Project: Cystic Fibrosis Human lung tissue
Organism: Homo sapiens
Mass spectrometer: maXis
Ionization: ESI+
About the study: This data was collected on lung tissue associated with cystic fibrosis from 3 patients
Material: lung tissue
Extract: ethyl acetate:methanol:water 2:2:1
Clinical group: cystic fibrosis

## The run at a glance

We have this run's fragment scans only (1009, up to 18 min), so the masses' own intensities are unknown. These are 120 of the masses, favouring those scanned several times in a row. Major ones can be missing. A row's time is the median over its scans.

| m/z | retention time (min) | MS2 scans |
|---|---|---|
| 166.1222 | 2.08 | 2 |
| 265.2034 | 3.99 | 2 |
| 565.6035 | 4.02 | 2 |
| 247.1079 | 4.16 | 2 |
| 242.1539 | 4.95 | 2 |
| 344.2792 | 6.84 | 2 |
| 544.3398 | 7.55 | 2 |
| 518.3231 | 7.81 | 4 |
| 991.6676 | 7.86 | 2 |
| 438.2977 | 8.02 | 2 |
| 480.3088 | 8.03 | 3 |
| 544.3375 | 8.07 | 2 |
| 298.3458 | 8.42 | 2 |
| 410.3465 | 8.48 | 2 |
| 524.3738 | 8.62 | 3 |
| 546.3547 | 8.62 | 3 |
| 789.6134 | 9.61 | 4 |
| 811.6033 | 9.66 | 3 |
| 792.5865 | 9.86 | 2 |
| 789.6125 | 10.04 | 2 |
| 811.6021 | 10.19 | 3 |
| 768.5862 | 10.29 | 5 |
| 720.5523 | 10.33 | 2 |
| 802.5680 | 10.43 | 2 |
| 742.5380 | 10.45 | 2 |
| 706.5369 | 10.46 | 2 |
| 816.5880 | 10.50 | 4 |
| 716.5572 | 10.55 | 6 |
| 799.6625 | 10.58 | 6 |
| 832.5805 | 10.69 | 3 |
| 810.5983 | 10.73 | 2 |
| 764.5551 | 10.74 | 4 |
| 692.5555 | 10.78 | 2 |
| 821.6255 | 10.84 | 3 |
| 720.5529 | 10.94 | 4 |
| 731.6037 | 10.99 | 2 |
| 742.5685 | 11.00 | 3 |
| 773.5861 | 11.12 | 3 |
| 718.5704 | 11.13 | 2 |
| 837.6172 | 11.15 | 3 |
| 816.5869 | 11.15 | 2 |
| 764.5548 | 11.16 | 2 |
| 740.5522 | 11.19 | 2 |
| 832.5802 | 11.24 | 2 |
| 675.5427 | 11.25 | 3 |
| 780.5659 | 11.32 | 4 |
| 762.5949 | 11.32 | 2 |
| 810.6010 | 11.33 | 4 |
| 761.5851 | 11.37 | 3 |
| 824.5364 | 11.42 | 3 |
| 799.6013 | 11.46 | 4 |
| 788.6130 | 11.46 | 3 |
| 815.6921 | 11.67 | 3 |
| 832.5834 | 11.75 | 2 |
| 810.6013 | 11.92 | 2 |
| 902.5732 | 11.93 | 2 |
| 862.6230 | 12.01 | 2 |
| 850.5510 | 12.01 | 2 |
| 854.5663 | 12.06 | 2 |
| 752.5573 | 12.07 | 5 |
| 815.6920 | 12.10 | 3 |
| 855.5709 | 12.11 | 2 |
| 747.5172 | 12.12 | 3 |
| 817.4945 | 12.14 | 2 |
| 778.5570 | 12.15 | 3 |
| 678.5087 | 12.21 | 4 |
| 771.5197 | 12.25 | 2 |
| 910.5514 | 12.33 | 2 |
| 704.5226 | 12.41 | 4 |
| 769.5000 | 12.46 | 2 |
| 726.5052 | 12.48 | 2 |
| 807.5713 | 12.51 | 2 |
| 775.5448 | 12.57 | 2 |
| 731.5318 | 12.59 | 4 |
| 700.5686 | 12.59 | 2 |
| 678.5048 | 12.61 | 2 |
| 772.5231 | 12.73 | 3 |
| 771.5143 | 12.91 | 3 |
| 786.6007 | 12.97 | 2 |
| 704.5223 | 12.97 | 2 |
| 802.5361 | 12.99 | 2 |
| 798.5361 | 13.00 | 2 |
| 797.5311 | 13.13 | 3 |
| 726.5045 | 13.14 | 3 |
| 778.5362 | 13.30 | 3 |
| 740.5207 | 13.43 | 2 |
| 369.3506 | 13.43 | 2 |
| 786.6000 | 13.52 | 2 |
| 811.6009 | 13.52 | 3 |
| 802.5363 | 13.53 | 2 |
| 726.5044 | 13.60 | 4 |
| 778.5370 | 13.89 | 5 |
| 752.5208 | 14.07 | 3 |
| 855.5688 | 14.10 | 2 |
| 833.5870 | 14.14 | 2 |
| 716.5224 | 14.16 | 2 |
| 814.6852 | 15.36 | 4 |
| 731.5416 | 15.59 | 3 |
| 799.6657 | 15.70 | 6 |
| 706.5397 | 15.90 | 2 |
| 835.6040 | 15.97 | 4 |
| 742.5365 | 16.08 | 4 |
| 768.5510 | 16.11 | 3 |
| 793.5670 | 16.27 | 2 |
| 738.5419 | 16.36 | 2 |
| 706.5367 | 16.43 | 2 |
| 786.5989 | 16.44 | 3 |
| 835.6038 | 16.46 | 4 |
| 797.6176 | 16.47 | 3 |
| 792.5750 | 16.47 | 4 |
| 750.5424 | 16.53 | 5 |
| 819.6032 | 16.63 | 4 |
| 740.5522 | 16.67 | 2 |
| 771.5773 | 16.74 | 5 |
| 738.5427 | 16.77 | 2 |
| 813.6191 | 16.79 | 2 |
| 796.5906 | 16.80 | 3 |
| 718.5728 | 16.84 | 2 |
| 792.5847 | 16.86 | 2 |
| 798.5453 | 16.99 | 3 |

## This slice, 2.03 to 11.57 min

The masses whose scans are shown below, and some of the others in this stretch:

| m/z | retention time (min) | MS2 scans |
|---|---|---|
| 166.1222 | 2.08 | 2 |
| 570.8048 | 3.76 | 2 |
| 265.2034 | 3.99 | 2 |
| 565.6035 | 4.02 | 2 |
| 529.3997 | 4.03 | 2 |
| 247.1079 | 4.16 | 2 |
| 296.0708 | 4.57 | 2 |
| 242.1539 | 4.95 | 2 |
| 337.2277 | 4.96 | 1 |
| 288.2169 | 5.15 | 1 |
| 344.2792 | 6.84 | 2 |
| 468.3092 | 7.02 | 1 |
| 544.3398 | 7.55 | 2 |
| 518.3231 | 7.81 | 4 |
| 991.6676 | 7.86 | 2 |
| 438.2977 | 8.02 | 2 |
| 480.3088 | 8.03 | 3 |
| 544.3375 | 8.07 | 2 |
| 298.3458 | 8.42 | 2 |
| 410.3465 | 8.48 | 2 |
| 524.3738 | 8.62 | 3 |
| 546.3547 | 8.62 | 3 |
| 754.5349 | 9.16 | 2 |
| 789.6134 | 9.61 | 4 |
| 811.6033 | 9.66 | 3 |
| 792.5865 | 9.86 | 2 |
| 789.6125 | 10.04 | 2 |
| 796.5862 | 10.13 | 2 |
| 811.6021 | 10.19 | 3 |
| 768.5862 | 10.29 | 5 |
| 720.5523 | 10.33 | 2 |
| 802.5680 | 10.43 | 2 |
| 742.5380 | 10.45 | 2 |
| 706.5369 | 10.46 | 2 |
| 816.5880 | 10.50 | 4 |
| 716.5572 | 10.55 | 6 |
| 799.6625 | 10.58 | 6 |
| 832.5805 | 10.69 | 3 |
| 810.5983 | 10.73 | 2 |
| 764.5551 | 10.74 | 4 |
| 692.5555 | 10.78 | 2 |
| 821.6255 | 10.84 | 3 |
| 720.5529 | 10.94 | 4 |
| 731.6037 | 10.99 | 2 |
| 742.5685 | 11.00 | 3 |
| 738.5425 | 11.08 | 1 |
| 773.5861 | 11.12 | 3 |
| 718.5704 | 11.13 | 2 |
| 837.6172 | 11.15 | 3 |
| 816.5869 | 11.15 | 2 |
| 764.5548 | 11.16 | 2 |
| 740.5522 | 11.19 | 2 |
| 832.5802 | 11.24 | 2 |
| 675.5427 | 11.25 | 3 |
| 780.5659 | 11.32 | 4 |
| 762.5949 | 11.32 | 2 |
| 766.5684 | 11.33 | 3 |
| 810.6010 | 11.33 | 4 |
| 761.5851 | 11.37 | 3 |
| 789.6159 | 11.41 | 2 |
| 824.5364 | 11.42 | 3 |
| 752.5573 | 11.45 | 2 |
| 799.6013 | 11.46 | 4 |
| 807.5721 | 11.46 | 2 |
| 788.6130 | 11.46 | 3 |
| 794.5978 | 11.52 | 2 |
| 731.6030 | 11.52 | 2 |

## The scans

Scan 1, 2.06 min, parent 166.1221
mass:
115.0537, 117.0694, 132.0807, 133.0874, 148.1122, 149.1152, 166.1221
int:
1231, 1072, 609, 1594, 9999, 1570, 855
Peaks explained: 148.1122 C10H14N+, 132.0807 C9H10N+, 117.0694 C9H9+. Composition C10H16NO+; not identified further. (p = 1.00) Likely class: Benzene and substituted derivatives.

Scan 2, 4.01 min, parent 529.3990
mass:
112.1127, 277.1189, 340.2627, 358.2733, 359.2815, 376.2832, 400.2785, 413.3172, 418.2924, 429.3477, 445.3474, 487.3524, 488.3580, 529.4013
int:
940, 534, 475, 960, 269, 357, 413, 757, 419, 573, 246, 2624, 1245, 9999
Fragments: 487.3524 C29H47N2O4+, 429.3477 C27H45N2O2+, 358.2733 C23H36NO2+, 112.1127 C7H14N+. Composition C32H53N2O4+; not identified further. (p = 0.98) Likely class: Steroids and steroid derivatives.

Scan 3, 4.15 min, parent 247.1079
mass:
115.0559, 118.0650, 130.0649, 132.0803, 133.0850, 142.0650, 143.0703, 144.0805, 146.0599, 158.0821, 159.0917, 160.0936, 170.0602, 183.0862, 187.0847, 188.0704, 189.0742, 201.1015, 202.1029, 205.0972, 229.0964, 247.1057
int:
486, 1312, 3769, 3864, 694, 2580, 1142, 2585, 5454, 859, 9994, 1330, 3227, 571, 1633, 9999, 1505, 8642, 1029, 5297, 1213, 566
The precursor loses CH2O2 (formic acid (or H2O + CO)) to 201.1015. Characteristic ions: 159.0917 tryptophan immonium. Putatively N-Acetyltryptophan (C13H14N2O3, [M+H]+): N(C(C)=O)C(Cc1c[nH]c2ccccc12)C(=O)O

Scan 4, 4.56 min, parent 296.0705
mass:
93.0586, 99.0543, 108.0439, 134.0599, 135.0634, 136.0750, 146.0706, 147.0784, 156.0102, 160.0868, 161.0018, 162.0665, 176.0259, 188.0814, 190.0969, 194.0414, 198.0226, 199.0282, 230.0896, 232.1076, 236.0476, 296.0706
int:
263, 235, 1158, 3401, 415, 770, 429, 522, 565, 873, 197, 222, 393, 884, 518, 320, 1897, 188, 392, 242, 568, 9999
Fragment formulas: 198.0226 C8H8NO3S+, 134.0599 C8H8NO+. Putatively Acetyl-sulfamethoxazole (C12H13N3O4S, [M+H]+): CC(=O)Nc1ccc(S(=O)(=O)Nc2cc(C)on2)cc1 A positional isomer or stereoisomer could give the same spectrum. Compound class: Benzenoids / Benzene and substituted derivatives.

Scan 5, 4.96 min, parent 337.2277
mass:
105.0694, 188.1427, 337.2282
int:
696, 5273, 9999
Assigned product ions: 188.1427 C13H18N+, 105.0694 C8H9+. Composition C22H29N2O+; not identified further. (p = 1.00) Likely class: Piperidines.

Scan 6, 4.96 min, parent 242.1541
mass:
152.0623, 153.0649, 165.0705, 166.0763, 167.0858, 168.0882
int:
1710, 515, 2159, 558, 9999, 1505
Assigned product ions: 167.0858 C13H11+, 165.0705 C13H9+. Composition C16H20NO+; not identified further. (p = 1.00)

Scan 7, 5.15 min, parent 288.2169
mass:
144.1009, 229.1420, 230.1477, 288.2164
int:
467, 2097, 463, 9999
Composition C15H30NO4+; not identified further. (p = 1.00)

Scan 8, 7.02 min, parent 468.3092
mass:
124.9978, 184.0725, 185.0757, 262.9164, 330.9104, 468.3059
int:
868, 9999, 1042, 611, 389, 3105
Composition C22H47NO7P+; not identified further. (p = 0.98) Likely class: Glycerophospholipids. A better scan would help confirm this.

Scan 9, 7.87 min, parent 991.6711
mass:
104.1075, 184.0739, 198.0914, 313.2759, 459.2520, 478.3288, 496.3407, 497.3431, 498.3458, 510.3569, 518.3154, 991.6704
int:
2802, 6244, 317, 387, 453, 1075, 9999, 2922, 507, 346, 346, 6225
Composition C48H101N2O14P2+; not identified further. (p = 0.98) Likely class: Glycerophospholipids.

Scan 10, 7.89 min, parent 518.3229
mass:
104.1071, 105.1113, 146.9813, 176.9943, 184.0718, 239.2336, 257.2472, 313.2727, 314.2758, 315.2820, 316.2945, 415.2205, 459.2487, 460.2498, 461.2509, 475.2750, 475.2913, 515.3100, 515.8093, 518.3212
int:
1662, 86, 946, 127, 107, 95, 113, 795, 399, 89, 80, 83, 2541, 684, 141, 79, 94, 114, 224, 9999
Fragment formulas: 459.2487 C21H41NaO7P+, 313.2727 C19H37O3+, 257.2472 C16H33O2+, 104.1071 C5H14NO+. Composition C24H50NNaO7P+; not identified further. (p = 1.00) Likely class: Glycerophospholipids.

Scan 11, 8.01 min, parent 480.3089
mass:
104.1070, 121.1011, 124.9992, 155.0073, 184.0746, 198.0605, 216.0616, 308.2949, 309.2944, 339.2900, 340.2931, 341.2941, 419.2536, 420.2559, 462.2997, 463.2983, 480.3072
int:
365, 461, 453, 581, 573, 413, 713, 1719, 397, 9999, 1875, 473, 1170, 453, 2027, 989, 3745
Assigned product ions: 462.2997 C23H45NO6P+, 339.2900 C21H39O3+, 308.2949 C20H38NO+. Composition C23H47NO7P+; not identified further. (p = 1.00) Likely class: Glycerophospholipids.

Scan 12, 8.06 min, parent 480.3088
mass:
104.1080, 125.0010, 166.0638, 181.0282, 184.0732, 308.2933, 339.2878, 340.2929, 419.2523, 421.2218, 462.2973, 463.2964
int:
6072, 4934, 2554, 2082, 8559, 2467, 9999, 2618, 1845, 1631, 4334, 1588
Fragments: 339.2878 C21H39O3+, 104.1080 C5H14NO+. Composition C23H47NO7P+; not identified further. (p = 1.00) Likely class: Glycerophospholipids.

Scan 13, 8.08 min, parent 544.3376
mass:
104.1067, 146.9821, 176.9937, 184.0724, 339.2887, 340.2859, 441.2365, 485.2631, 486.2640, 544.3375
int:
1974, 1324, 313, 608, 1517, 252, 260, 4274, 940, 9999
Assigned product ions: 485.2631 C23H43NaO7P+, 441.2365 C21H39NaO6P+, 104.1067 C5H14NO+. C26H52NNaO7P+; most likely C26H52NO7P as [M+Na]+. No structure assigned. (p = 0.95) Likely class: Glycerophospholipids.

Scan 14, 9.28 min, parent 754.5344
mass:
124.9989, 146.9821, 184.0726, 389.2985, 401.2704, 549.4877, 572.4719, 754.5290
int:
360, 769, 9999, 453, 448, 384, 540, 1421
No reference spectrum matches. Candidate ion formulas, none certain: C40H78NNaO8P+ 0.40.

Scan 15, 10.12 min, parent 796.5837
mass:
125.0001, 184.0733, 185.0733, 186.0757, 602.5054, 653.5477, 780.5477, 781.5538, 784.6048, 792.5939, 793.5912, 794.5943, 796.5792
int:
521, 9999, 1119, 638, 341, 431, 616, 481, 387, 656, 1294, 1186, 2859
Composition C45H83NO8P+; not identified further. (p = 0.99)

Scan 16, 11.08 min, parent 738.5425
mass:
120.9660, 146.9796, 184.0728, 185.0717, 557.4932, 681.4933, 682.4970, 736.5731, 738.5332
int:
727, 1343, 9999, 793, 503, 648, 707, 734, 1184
C42H77NO7P+; most likely C42H76NO7P as [M+H]+. No structure assigned. (p = 0.92) Likely class: Glycerophospholipids.

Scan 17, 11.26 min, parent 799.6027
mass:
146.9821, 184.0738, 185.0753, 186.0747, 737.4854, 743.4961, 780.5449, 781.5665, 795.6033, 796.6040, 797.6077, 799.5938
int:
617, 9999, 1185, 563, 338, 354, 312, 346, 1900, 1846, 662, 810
Best ion formula, uncertain: C44H84N2O8P+. This ion alone may not settle the call. (p = 0.78)

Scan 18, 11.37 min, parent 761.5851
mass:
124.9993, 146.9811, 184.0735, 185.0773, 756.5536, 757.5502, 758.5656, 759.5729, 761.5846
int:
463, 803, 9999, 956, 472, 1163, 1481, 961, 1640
Probably PC 34:1, C42H82NO8P, as [M+H]+. The selected precursor is its M+1 isotope peak. (p = 0.72)

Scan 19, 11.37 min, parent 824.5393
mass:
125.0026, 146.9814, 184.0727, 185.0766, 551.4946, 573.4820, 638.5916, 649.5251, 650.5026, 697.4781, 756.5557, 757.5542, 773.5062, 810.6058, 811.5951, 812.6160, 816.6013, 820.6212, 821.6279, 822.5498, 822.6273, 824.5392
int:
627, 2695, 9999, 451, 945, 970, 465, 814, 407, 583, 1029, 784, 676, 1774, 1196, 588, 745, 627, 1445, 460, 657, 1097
Best ion formula, uncertain: C45H79NO10P+. (p = 0.52)

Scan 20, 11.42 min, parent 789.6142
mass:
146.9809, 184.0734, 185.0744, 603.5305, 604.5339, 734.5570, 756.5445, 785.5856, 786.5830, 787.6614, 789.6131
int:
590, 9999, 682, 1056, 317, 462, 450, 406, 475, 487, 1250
A weak lead: PC 36:1, C44H86NO8P, [M+H]+. The selected precursor is its M+1 isotope peak. (p = 0.59)

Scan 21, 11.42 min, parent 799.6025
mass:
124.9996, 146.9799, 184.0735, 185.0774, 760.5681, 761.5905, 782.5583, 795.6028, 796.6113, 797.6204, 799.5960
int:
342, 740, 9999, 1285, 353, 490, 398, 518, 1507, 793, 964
Best ion formula, uncertain: C44H84N2O8P+. This ion alone may not settle the call. (p = 0.63)

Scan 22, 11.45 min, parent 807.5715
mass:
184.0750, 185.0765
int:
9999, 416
Probably PC 38:6, C46H80NO8P, as [M+H]+. The selected precursor is its M+1 isotope peak. (p = 0.85)

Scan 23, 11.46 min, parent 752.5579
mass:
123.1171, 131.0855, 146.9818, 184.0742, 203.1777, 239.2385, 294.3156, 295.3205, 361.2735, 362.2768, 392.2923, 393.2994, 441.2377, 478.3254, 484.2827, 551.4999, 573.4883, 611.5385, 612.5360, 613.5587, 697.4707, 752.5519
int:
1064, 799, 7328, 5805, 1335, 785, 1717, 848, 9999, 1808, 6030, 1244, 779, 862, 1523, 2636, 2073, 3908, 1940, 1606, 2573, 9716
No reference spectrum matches. Candidate ion formulas, none certain: C41H80NNaO7P+ 0.18. Mass differences fit C2H8NO4P to 611.5385.

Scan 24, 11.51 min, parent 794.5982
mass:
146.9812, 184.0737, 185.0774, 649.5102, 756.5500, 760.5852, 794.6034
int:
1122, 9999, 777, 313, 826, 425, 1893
A weak lead: PC O-38:6, C46H82NO7P, [M+H]+. The selected precursor is its M+2 isotope peak. (p = 0.58)

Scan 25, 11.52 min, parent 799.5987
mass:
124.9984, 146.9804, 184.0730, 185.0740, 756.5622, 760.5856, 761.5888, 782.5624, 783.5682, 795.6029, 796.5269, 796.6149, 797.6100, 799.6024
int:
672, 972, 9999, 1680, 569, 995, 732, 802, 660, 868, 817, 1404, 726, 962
Best ion formula, uncertain: C44H84N2O8P+. This ion alone may not settle the call. (p = 0.52)

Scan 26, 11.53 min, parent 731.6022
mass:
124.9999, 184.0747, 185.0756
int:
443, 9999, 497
Composition C41H84N2O6P+; not identified further. (p = 0.97) Likely class: Sphingolipids. A better scan would help confirm this.

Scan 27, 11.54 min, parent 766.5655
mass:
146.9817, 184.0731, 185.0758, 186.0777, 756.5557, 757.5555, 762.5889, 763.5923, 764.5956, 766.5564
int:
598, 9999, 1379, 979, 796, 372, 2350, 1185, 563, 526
C40H81NO10P+; most likely C40H80NO10P as [M+H]+. No structure assigned. (p = 0.81) Likely class: Glycerophospholipids. A better scan would help confirm this.

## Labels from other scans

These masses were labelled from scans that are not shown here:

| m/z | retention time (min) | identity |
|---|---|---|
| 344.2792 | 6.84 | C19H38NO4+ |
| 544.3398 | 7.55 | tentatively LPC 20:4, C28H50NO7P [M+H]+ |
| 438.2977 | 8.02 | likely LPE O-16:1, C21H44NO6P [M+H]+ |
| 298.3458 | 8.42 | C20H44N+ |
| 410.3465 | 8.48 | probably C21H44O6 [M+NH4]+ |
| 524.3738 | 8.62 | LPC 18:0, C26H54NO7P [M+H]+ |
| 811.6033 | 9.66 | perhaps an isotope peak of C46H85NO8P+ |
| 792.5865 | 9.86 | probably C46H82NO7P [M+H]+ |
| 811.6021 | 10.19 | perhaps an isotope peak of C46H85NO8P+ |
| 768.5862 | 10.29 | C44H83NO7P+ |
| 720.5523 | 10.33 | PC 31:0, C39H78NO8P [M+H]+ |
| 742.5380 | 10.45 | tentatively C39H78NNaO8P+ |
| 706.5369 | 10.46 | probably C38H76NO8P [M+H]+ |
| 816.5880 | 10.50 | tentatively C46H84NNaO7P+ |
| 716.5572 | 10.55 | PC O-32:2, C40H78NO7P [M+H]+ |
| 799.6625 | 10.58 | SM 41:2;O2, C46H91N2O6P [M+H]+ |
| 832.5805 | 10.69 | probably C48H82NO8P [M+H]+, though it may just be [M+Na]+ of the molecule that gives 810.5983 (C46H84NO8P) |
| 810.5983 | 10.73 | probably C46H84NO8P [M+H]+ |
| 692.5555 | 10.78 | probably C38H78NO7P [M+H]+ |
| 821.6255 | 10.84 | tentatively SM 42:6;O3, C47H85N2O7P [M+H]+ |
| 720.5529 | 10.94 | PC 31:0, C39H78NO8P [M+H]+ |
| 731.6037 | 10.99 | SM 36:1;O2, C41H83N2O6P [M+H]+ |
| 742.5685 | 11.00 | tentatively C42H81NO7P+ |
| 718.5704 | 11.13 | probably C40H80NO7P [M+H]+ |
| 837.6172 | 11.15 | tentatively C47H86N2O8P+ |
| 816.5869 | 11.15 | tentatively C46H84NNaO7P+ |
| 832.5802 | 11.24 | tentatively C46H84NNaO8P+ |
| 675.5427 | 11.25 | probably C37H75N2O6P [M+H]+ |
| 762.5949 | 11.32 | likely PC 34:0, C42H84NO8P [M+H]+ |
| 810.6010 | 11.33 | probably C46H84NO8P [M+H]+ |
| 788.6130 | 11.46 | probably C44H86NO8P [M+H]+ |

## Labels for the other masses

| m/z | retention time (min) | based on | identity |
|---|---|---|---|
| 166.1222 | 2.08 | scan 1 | C10H16NO+ |
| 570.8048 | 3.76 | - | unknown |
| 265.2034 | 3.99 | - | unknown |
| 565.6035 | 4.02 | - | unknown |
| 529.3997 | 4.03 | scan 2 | C32H53N2O4+ |
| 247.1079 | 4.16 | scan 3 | putatively N-Acetyltryptophan, C13H14N2O3 [M+H]+ |
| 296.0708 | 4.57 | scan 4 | putatively Acetyl-sulfamethoxazole, C12H13N3O4S [M+H]+ |
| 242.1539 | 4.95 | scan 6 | C16H20NO+ |
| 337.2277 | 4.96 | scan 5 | C22H29N2O+ |
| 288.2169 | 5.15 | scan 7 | C15H30NO4+ |
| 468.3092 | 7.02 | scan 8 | probably C22H47NO7P+ |
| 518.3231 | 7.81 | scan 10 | C24H50NNaO7P+ |
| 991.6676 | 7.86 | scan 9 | C48H101N2O14P2+ |
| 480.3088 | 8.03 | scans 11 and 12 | C23H47NO7P+ |
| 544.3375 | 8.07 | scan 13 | probably C26H52NO7P [M+Na]+ |
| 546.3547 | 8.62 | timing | probably [M+Na]+ of the molecule that gives 524.3738 (LPC 18:0) |
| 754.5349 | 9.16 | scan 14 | unknown |
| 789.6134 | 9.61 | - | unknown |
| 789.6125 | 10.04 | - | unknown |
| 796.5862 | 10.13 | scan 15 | C45H83NO8P+ |
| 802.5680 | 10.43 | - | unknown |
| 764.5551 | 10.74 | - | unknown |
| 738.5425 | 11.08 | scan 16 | probably C42H76NO7P [M+H]+ |
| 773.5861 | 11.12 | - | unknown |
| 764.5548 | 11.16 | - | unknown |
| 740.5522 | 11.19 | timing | probably [M+Na]+ of the molecule that gives 718.5704 (C40H80NO7P) |
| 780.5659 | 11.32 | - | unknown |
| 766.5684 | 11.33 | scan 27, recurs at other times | probably C40H80NO10P [M+H]+ (perhaps background, or a peak's tail) |
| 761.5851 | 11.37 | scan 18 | perhaps an isotope peak of C42H83NO8P+ |
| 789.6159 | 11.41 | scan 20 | perhaps an isotope peak of C44H87NO8P+ |
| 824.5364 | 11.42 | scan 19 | tentatively C45H79NO10P+ |
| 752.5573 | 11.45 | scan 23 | unknown |
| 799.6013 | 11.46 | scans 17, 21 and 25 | tentatively C44H84N2O8P+ |
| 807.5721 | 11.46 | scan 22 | perhaps an isotope peak of C46H81NO8P+ |
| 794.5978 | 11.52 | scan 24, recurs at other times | perhaps an isotope peak of C46H83NO7P+ (perhaps background, or a peak's tail) |
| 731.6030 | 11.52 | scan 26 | probably C41H84N2O6P+ |

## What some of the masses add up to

- At 8.62 min, 2 masses probably come from one molecule, LPC 18:0 (C26H54NO7P): 524.3738 [M+H]+ and 546.3547 [M+Na]+.
- At 11.13 min, 2 masses probably come from one molecule, C40H80NO7P: 718.5704 [M+H]+ and 740.5522 [M+Na]+.